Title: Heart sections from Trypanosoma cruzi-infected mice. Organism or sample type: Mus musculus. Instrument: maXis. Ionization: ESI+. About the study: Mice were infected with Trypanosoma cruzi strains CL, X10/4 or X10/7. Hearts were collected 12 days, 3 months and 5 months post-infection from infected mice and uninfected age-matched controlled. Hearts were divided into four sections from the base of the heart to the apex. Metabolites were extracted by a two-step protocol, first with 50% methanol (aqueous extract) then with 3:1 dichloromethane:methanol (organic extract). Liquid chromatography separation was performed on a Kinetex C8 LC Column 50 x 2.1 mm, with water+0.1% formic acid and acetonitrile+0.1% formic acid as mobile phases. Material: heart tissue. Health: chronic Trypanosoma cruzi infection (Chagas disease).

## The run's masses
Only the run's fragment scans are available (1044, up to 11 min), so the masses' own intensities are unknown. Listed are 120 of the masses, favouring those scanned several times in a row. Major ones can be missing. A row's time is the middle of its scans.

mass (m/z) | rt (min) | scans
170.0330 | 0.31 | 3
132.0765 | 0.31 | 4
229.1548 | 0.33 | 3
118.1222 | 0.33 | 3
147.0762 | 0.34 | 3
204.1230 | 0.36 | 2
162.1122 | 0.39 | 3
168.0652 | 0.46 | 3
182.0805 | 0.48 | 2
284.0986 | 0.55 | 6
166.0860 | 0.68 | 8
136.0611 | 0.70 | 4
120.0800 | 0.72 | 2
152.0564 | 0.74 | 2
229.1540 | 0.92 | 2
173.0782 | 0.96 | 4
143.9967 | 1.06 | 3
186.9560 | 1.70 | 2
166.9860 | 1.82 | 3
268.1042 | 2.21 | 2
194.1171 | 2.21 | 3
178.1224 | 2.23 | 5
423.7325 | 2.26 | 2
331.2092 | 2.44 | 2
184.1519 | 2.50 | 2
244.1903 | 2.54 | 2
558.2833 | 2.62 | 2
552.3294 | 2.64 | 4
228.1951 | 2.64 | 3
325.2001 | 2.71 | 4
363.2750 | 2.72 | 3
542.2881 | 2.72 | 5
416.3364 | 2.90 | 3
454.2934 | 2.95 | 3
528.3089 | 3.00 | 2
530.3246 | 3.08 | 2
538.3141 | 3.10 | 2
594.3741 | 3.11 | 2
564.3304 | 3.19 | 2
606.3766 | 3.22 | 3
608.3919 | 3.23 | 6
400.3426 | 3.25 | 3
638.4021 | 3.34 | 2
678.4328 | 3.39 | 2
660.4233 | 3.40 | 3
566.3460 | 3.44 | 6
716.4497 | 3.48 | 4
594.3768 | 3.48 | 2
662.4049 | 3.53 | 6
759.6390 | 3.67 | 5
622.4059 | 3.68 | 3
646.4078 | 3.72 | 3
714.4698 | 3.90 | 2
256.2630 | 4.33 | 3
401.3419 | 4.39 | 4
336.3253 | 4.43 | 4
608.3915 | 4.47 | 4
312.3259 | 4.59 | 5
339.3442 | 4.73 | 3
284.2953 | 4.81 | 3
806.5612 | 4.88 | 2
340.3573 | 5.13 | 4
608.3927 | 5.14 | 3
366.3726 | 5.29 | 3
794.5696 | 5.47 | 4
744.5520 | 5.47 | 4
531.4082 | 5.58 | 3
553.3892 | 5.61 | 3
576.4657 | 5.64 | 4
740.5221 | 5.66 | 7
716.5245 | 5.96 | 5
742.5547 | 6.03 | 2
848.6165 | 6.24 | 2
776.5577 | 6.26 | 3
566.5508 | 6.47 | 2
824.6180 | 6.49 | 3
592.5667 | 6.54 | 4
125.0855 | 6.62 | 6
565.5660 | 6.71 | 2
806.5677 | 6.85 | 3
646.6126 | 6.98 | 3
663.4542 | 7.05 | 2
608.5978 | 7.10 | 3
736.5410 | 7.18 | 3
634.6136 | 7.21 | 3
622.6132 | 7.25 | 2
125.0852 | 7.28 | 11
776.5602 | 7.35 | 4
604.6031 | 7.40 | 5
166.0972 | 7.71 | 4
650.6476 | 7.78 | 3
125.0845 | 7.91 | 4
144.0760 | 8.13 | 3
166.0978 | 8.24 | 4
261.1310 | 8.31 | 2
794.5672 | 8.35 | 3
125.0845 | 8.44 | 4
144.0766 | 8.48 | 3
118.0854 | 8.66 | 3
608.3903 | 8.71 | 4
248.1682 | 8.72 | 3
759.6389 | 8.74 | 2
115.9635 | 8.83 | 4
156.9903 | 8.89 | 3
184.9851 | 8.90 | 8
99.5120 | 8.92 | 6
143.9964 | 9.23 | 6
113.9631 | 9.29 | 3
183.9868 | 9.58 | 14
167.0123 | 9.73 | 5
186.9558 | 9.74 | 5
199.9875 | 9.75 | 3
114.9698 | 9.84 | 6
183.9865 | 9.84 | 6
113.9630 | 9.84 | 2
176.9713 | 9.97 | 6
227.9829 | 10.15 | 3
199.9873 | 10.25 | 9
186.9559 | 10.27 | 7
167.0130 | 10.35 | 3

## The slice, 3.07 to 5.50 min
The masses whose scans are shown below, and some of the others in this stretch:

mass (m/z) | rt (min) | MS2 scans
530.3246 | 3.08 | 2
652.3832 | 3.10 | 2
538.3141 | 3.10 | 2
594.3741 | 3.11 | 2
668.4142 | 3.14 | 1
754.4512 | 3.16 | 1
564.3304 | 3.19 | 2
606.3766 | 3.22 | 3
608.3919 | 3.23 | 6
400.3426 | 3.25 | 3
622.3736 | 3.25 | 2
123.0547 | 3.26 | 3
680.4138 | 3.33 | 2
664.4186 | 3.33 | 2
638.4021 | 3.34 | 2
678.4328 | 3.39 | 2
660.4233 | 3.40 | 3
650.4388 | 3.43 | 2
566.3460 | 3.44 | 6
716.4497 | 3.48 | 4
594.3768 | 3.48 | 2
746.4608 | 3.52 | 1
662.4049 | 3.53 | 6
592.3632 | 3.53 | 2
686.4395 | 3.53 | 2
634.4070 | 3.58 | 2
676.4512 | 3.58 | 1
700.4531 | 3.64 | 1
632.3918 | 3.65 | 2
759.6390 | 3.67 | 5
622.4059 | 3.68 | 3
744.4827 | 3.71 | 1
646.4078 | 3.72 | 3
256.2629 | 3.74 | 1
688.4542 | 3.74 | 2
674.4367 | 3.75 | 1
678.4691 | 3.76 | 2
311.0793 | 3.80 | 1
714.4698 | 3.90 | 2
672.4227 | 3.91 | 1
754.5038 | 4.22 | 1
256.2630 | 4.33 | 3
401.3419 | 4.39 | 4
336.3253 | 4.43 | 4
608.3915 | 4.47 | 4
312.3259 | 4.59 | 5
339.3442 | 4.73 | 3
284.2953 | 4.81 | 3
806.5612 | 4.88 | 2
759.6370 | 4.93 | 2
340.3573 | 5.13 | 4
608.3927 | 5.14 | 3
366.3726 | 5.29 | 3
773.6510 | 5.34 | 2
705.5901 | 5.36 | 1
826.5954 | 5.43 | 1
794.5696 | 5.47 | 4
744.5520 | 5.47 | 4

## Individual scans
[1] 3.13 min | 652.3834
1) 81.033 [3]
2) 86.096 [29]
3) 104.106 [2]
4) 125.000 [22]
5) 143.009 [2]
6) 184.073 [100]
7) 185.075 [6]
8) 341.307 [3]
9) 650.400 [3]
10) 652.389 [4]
Tentative composition C31H59NO11P+.
Fragment ions:
  86.096: C5H12N+

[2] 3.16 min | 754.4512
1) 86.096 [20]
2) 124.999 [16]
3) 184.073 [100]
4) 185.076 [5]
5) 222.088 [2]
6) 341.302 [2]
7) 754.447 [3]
Small ions: 86.096 C5H12N+. Tentative formulas, best first: C41H65NNaO10+, score 0.24.

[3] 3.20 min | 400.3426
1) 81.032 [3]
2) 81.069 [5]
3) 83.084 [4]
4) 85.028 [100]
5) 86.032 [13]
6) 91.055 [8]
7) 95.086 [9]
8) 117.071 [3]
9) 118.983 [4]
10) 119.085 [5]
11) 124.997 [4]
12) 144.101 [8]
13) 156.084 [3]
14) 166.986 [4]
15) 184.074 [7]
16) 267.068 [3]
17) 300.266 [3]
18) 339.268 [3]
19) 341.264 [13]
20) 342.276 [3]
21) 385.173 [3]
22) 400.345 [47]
[M+H]+ of CAR 16:0, C23H45NO4 (rule-based lipid annotation).
Fragment ions:
  81.069: C6H9+
  85.028: C4H5O2+
  91.055: C7H7+
  95.086: C7H11+
  119.085: C9H11+
  144.101: C7H14NO2+
  341.264: C20H37O4+ (loss of C3H9N)

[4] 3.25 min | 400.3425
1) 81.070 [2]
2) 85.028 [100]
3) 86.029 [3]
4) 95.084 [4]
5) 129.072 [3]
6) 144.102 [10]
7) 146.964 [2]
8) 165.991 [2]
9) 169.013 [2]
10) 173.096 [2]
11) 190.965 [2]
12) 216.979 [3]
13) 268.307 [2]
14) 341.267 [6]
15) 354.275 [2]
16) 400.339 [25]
[M+H]+ of CAR 16:0, C23H45NO4 (rule-based lipid annotation). Branching and the place of the chain on the backbone are not determined.
Fragment ions:
  85.028: C4H5O2+
  144.102: C7H14NO2+
  341.267: C20H37O4+ (loss of C3H9N)
  400.339: C23H46NO4+ (precursor)

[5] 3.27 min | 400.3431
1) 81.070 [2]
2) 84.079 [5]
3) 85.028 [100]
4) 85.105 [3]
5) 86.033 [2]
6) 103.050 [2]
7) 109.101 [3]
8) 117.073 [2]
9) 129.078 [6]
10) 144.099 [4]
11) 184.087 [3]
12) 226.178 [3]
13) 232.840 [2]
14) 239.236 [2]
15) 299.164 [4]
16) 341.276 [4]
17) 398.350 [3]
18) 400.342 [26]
Ion formula C23H46NO4+; adduct and structure open. Class: Fatty Acyls.
Fragment ions:
  84.079: C5H10N+
  85.028: C4H5O2+
  400.342: C23H46NO4+ (precursor)

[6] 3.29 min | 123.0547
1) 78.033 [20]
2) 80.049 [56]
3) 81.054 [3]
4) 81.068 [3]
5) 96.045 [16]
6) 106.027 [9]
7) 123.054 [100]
Nicotinamide, NC(=O)c1cccnc1; C6H6N2O, [M+H]+. No standard was run. Class: Pyridines and derivatives.
Fragment ions:
  78.033: C5H4N+ (loss of CH3NO)
  80.049: C5H6N+ (loss of HNCO)
  96.045: C5H6NO+ (loss of HCN)
  106.027: C6H4NO+ (loss of NH3)
  123.054: C6H7N2O+ (precursor)
Ranked candidates for C6H6N2O [M+H]+:
  0.90 Nicotinamide, NC(=O)c1cccnc1
  0.10 not listed

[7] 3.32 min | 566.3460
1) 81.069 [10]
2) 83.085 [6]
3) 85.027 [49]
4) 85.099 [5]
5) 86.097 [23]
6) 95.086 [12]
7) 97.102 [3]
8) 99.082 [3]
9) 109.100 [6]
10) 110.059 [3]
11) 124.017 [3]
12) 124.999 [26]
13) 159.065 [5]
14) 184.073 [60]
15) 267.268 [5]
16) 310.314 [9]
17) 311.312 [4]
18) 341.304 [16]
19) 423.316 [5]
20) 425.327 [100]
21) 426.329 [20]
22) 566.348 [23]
Ion formula C27H53NO9P+; adduct and structure open.
Fragment ions:
  81.069: C6H9+
  83.085: C6H11+
  85.027: C4H5O2+
  85.099: C6H13+
  86.097: C5H12N+
  95.086: C7H11+
  109.100: C8H13+
  159.065: C7H11O4+
  267.268: C18H35O+
  341.304: C21H41O3+
  425.327: C25H45O5+
  566.348: C27H53NO9P+ (precursor)

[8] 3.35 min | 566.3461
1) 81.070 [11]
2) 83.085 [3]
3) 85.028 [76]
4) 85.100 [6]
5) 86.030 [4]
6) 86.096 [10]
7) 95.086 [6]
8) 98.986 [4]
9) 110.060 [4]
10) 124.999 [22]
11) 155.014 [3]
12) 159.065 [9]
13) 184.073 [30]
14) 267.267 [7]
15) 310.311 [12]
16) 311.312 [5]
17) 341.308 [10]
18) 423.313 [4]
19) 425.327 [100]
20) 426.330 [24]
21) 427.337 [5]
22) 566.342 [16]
Ion formula C27H53NO9P+; adduct and structure open. Class: Glycerophospholipids.
Fragment ions:
  81.070: C6H9+
  85.028: C4H5O2+
  85.100: C6H13+
  86.096: C5H12N+
  95.086: C7H11+
  110.060: C6H8NO+
  159.065: C7H11O4+
  267.267: C18H35O+
  310.311: C20H40NO+
  425.327: C25H45O5+
  427.337: C25H47O5+
  566.342: C27H53NO9P+ (precursor)

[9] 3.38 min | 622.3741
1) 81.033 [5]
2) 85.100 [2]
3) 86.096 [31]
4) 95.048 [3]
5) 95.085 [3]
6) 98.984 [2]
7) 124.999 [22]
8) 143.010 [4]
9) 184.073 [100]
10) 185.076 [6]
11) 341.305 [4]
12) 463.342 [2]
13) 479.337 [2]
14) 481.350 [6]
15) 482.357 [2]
Ion formula C30H57NO10P+; adduct and structure open.
Fragment ions:
  81.033: C5H5O+
  86.096: C5H12N+
  143.010: C2H8O5P+
  481.350: C28H49O6+

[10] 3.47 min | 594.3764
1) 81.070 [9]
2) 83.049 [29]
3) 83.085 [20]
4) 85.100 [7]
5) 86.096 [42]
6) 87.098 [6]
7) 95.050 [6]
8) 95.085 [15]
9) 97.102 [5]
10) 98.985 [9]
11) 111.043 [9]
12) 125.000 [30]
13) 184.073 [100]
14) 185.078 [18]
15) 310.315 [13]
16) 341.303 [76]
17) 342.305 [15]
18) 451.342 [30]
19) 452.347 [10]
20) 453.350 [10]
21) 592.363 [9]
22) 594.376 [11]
Ion formula C29H57NO9P+; adduct and structure open. Class: Glycerophospholipids.
Fragment ions:
  81.070: C6H9+
  83.049: C5H7O+
  83.085: C6H11+
  85.100: C6H13+
  86.096: C5H12N+
  95.085: C7H11+
  97.102: C7H13+
  98.985: H4O4P+
  111.043: C6H7O2+
  341.303: C21H41O3+
  451.342: C27H47O5+
  453.350: C27H50O3P+
  594.376: C29H57NO9P+ (precursor)

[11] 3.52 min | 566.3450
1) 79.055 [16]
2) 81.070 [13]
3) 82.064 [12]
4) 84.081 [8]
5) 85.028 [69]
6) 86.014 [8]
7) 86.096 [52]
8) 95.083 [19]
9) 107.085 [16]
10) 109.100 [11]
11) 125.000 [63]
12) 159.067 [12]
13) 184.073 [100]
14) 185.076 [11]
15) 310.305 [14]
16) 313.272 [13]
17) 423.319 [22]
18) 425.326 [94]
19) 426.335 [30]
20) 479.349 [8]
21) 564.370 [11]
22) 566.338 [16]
Ion formula C27H53NO9P+; adduct and structure open. Class: Glycerophospholipids.
Fragment ions:
  79.055: C6H7+
  81.070: C6H9+
  82.064: C5H8N+
  84.081: C5H10N+
  85.028: C4H5O2+
  86.096: C5H12N+
  95.083: C7H11+
  107.085: C8H11+
  109.100: C8H13+
  313.272: C19H37O3+
  423.319: C22H48O5P+
  425.326: C25H45O5+
  426.335: C21H49NO5P+
  479.349: C25H52O6P+ (loss of C2HNO3)
  566.338: C27H53NO9P+ (precursor)

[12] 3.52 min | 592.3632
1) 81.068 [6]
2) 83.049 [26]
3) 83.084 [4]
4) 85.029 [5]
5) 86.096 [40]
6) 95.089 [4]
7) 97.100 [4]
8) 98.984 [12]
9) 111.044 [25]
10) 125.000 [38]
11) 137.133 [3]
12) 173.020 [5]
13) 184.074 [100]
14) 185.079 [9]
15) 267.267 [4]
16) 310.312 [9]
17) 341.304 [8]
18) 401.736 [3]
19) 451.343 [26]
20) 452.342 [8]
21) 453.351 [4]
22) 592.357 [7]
Ion formula C29H55NO9P+; adduct and structure open. Class: Glycerophospholipids.
Fragment ions:
  81.068: C6H9+
  83.049: C5H7O+
  83.084: C6H11+
  85.029: C4H5O2+
  86.096: C5H12N+
  98.984: H4O4P+
  111.044: C6H7O2+
  173.020: C3H10O6P+
  267.267: C18H35O+
  341.304: C21H41O3+
  451.343: C27H47O5+
  452.342: C23H51NO5P+
  592.357: C29H55NO9P+ (precursor)

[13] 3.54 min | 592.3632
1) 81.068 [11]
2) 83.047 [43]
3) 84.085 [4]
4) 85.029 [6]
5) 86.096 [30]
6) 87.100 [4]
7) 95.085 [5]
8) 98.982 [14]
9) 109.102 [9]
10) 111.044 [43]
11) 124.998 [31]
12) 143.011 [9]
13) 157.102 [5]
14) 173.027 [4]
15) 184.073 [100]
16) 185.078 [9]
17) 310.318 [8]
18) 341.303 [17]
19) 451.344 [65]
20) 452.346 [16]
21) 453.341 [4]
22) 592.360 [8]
Ion formula C29H55NO9P+; adduct and structure open. Class: Glycerophospholipids.
Fragment ions:
  81.068: C6H9+
  83.047: C5H7O+
  85.029: C4H5O2+
  86.096: C5H12N+
  95.085: C7H11+
  98.982: H4O4P+
  109.102: C8H13+
  111.044: C6H7O2+
  341.303: C21H41O3+
  592.360: C29H55NO9P+ (precursor)

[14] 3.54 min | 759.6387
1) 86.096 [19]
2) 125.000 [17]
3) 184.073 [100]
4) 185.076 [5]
SM 38:1;O2, C43H87N2O6P, [M+H]+; sphingomyelin by its class-specific fragments.
Fragment ions:
  86.096: C5H12N+

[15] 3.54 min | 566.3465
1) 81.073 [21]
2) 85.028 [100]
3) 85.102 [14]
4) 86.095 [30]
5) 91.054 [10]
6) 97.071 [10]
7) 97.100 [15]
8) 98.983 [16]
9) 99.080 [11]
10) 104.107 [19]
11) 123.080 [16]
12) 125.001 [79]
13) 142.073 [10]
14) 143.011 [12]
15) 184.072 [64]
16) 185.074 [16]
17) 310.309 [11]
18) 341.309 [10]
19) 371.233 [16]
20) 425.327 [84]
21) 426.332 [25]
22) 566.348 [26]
Ion formula C27H53NO9P+; adduct and structure open.
Fragment ions:
  85.028: C4H5O2+
  85.102: C6H13+
  86.095: C5H12N+
  91.054: C7H7+
  97.100: C7H13+
  98.983: H4O4P+
  99.080: C6H11O+
  104.107: C5H14NO+
  123.080: C8H11O+
  310.309: C20H40NO+
  371.233: C20H36O4P+
  425.327: C25H45O5+

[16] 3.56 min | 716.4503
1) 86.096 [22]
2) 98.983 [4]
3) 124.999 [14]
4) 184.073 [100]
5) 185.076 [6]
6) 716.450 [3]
Ion formula C35H68NNaO10P+; adduct and structure open. This ion alone may not settle the call.
Fragment ions:
  86.096: C5H12N+
  716.450: C35H68NNaO10P+ (precursor)

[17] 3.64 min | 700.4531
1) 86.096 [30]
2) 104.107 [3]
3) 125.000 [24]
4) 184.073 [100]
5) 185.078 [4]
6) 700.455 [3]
Ion formula C35H68NNaO9P+; adduct and structure open. Class: Glycerophospholipids. This ion alone may not settle the call.
Fragment ions:
  86.096: C5H12N+
  700.455: C35H68NNaO9P+ (precursor)

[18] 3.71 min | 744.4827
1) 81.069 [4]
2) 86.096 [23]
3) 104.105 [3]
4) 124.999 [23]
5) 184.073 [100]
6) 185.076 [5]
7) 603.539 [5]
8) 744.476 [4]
Likely the lipid PS 33:3 (C39H70NO10P, [M+H]+).
Fragment ions:
  86.096: C5H12N+
  744.476: C39H71NO10P+ (precursor)

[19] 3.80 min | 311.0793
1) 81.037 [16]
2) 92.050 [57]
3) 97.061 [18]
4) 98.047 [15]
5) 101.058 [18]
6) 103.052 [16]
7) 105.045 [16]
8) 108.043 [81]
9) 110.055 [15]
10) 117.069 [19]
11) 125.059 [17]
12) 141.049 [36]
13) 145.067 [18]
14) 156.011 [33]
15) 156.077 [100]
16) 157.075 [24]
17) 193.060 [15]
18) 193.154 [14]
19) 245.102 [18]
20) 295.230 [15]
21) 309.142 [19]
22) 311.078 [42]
Likely Sulfadimethoxine, COc1cc(NS(=O)(=O)c2ccc(N)cc2)nc(OC)n1 (C12H14N4O4S, [M+H]+). Class: Benzene and substituted derivatives.
Fragment ions:
  92.050: C6H6N+ from *c1ccc(N)cc1
  101.058: C5H9O2+
  103.052: C8H7+
  105.045: C6H5N2+
  108.043: C6H6NO+
  117.069: C9H9+
  125.059: C7H9O2+
  156.011: C6H6NO2S+ from *S(=O)(=O)c1ccc(N)cc1
  156.077: C6H10N3O2+ from *Nc1cc(OC)nc(OC)n1
  157.075: C10H9N2+
  193.060: C9H9N2O3+
  245.102: C12H13N4O2+ (loss of H2O2S)
  311.078: C12H15N4O4S+ (precursor)
Ranked candidates for C12H14N4O4S [M+H]+:
  0.76 Sulfadimethoxine, COc1cc(NS(=O)(=O)c2ccc(N)cc2)nc(OC)n1
  0.10 Sulfadoxine, COc1ncnc(NS(=O)(=O)c2ccc(N)cc2)c1OC
  0.09 sulphamoprine, COc1cc(OC)nc(NS(=O)(=O)c2ccc(N)cc2)n1
  0.05 not listed

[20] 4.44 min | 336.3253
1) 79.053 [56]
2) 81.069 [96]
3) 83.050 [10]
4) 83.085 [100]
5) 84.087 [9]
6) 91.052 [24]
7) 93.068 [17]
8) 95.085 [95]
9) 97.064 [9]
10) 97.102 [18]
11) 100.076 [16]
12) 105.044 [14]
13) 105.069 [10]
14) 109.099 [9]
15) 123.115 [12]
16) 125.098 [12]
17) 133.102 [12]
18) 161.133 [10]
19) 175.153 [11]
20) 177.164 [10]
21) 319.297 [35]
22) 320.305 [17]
Tentative composition C22H42NO+.
Fragment ions:
  79.053: C6H7+
  81.069: C6H9+
  83.050: C5H7O+
  83.085: C6H11+
  91.052: C7H7+
  93.068: C7H9+
  95.085: C7H11+
  97.064: C6H9O+
  97.102: C7H13+
  100.076: C5H10NO+
  105.069: C8H9+
  109.099: C8H13+
  123.115: C9H15+
  177.164: C13H21+
  319.297: C22H39O+ (loss of NH3)

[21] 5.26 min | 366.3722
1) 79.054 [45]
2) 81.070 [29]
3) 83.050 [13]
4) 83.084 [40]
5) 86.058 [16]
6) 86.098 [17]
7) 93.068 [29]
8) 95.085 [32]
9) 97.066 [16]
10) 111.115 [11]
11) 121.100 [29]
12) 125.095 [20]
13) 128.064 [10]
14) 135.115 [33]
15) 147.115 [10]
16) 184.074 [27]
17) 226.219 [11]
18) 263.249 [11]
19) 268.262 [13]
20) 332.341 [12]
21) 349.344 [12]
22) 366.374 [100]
Precursor loses NH3 to 349.344. Tentative formulas, best first: C24H48NO+, score 0.86. If right, neutral C24H47NO, [M+H]+. Under C24H48NO+: fragment formulas: 349.344 C24H45O+, 268.262 C17H34NO+, 147.115 C11H15+, 135.115 C10H15+, 125.095 C8H13O+, 121.100 C9H13+, 111.115 C8H15+, 95.085 C7H11+, 93.068 C7H9+, 86.058 C4H8NO+, 83.084 C6H11+, 83.050 C5H7O+, 81.070 C6H9+, 79.054 C6H7+.

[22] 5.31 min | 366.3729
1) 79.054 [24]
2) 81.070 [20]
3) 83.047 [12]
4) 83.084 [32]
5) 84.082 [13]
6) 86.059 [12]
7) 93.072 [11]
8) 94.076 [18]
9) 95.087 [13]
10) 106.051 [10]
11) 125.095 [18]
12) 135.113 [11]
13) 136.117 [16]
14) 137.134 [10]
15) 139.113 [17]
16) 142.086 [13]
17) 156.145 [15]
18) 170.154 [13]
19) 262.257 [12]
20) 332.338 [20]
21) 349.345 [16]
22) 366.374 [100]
Tentative composition C24H48NO+.

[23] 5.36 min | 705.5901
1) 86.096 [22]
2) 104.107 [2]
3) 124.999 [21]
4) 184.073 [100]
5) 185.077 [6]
Fragments are those of a sphingomyelin. Mass fits SM 34:0;O2, C39H81N2O6P, as [M+H]+.
Fragment ions:
  86.096: C5H12N+

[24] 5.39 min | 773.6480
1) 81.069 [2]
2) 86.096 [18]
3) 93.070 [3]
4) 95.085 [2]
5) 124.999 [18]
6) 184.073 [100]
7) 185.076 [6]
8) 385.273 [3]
C44H90N2O6P+; most likely C44H89N2O6P as [M+H]+. No structure assigned.
Fragment ions:
  86.096: C5H12N+

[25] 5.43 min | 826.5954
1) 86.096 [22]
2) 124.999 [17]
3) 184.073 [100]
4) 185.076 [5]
C46H85NO9P+; most likely C46H84NO9P as [M+H]+. No structure assigned. Class: Glycerophospholipids.
Fragment ions:
  86.096: C5H12N+

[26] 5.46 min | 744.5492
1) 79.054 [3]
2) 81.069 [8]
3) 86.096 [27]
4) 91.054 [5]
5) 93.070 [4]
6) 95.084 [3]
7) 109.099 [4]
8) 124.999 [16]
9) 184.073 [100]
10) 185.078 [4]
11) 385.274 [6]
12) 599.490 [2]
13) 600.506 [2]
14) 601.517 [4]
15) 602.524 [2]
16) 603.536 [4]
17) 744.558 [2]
C41H79NO8P+; most likely C41H78NO8P as [M+H]+. No structure assigned. Class: Glycerophospholipids.
Fragment ions:
  81.069: C6H9+
  86.096: C5H12N+
  91.054: C7H7+
  93.070: C7H9+
  601.517: C39H69O4+
  603.536: C39H71O4+

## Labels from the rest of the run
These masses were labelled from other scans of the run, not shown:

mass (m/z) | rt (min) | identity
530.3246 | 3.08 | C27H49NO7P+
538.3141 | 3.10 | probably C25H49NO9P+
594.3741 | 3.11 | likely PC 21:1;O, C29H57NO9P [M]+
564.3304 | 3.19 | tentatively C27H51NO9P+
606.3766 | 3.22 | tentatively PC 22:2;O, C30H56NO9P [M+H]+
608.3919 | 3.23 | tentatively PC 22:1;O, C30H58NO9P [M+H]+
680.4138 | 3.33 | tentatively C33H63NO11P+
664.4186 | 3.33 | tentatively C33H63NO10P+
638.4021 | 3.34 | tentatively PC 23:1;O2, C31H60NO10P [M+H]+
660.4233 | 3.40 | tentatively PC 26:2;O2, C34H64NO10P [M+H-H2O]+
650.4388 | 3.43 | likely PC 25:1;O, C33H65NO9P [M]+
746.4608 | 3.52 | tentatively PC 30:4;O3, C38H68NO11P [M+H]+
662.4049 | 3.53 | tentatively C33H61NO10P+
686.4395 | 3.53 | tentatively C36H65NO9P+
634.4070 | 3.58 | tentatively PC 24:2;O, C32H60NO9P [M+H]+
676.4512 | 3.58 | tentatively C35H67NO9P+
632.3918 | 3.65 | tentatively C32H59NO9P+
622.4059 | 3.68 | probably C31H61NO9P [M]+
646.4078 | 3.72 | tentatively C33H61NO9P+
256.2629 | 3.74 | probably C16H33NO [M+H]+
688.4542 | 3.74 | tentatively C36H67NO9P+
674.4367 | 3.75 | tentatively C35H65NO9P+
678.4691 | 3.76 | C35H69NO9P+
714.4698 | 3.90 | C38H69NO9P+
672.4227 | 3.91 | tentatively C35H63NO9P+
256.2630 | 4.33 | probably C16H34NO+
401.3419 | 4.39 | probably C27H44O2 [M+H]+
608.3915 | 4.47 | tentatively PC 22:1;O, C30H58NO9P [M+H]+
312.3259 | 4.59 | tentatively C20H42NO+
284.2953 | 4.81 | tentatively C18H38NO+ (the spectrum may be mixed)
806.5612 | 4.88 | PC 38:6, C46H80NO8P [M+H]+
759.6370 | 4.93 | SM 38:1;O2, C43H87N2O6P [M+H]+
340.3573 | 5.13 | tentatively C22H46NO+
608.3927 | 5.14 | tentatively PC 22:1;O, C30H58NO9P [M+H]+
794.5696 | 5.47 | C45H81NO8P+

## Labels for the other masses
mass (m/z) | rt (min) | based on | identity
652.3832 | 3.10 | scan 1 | tentatively C31H59NO11P+
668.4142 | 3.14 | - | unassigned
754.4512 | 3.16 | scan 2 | unassigned
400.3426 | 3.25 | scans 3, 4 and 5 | CAR 16:0, C23H45NO4 [M+H]+
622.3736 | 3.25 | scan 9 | C30H57NO10P+
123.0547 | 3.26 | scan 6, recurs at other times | Nicotinamide, C6H6N2O [M+H]+ (perhaps background, or a peak's tail)
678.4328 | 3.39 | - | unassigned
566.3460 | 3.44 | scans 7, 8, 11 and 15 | C27H53NO9P+
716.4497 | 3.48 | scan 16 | probably C35H68NNaO10P+
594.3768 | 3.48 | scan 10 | C29H57NO9P+
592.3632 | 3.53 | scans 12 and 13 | C29H55NO9P+
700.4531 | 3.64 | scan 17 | probably C35H68NNaO9P+
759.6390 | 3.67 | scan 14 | SM 38:1;O2, C43H87N2O6P [M+H]+
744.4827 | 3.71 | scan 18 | likely PS 33:3, C39H70NO10P [M+H]+
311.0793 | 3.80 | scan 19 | likely Sulfadimethoxine, C12H14N4O4S [M+H]+, often an added standard
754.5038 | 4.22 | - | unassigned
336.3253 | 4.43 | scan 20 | tentatively C22H42NO+
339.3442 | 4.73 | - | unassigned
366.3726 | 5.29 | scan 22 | tentatively C24H48NO+
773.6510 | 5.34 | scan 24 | probably C44H89N2O6P [M+H]+
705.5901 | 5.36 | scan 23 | SM 34:0;O2, C39H81N2O6P [M+H]+
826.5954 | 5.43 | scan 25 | probably C46H84NO9P [M+H]+
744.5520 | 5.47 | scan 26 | probably C41H78NO8P [M+H]+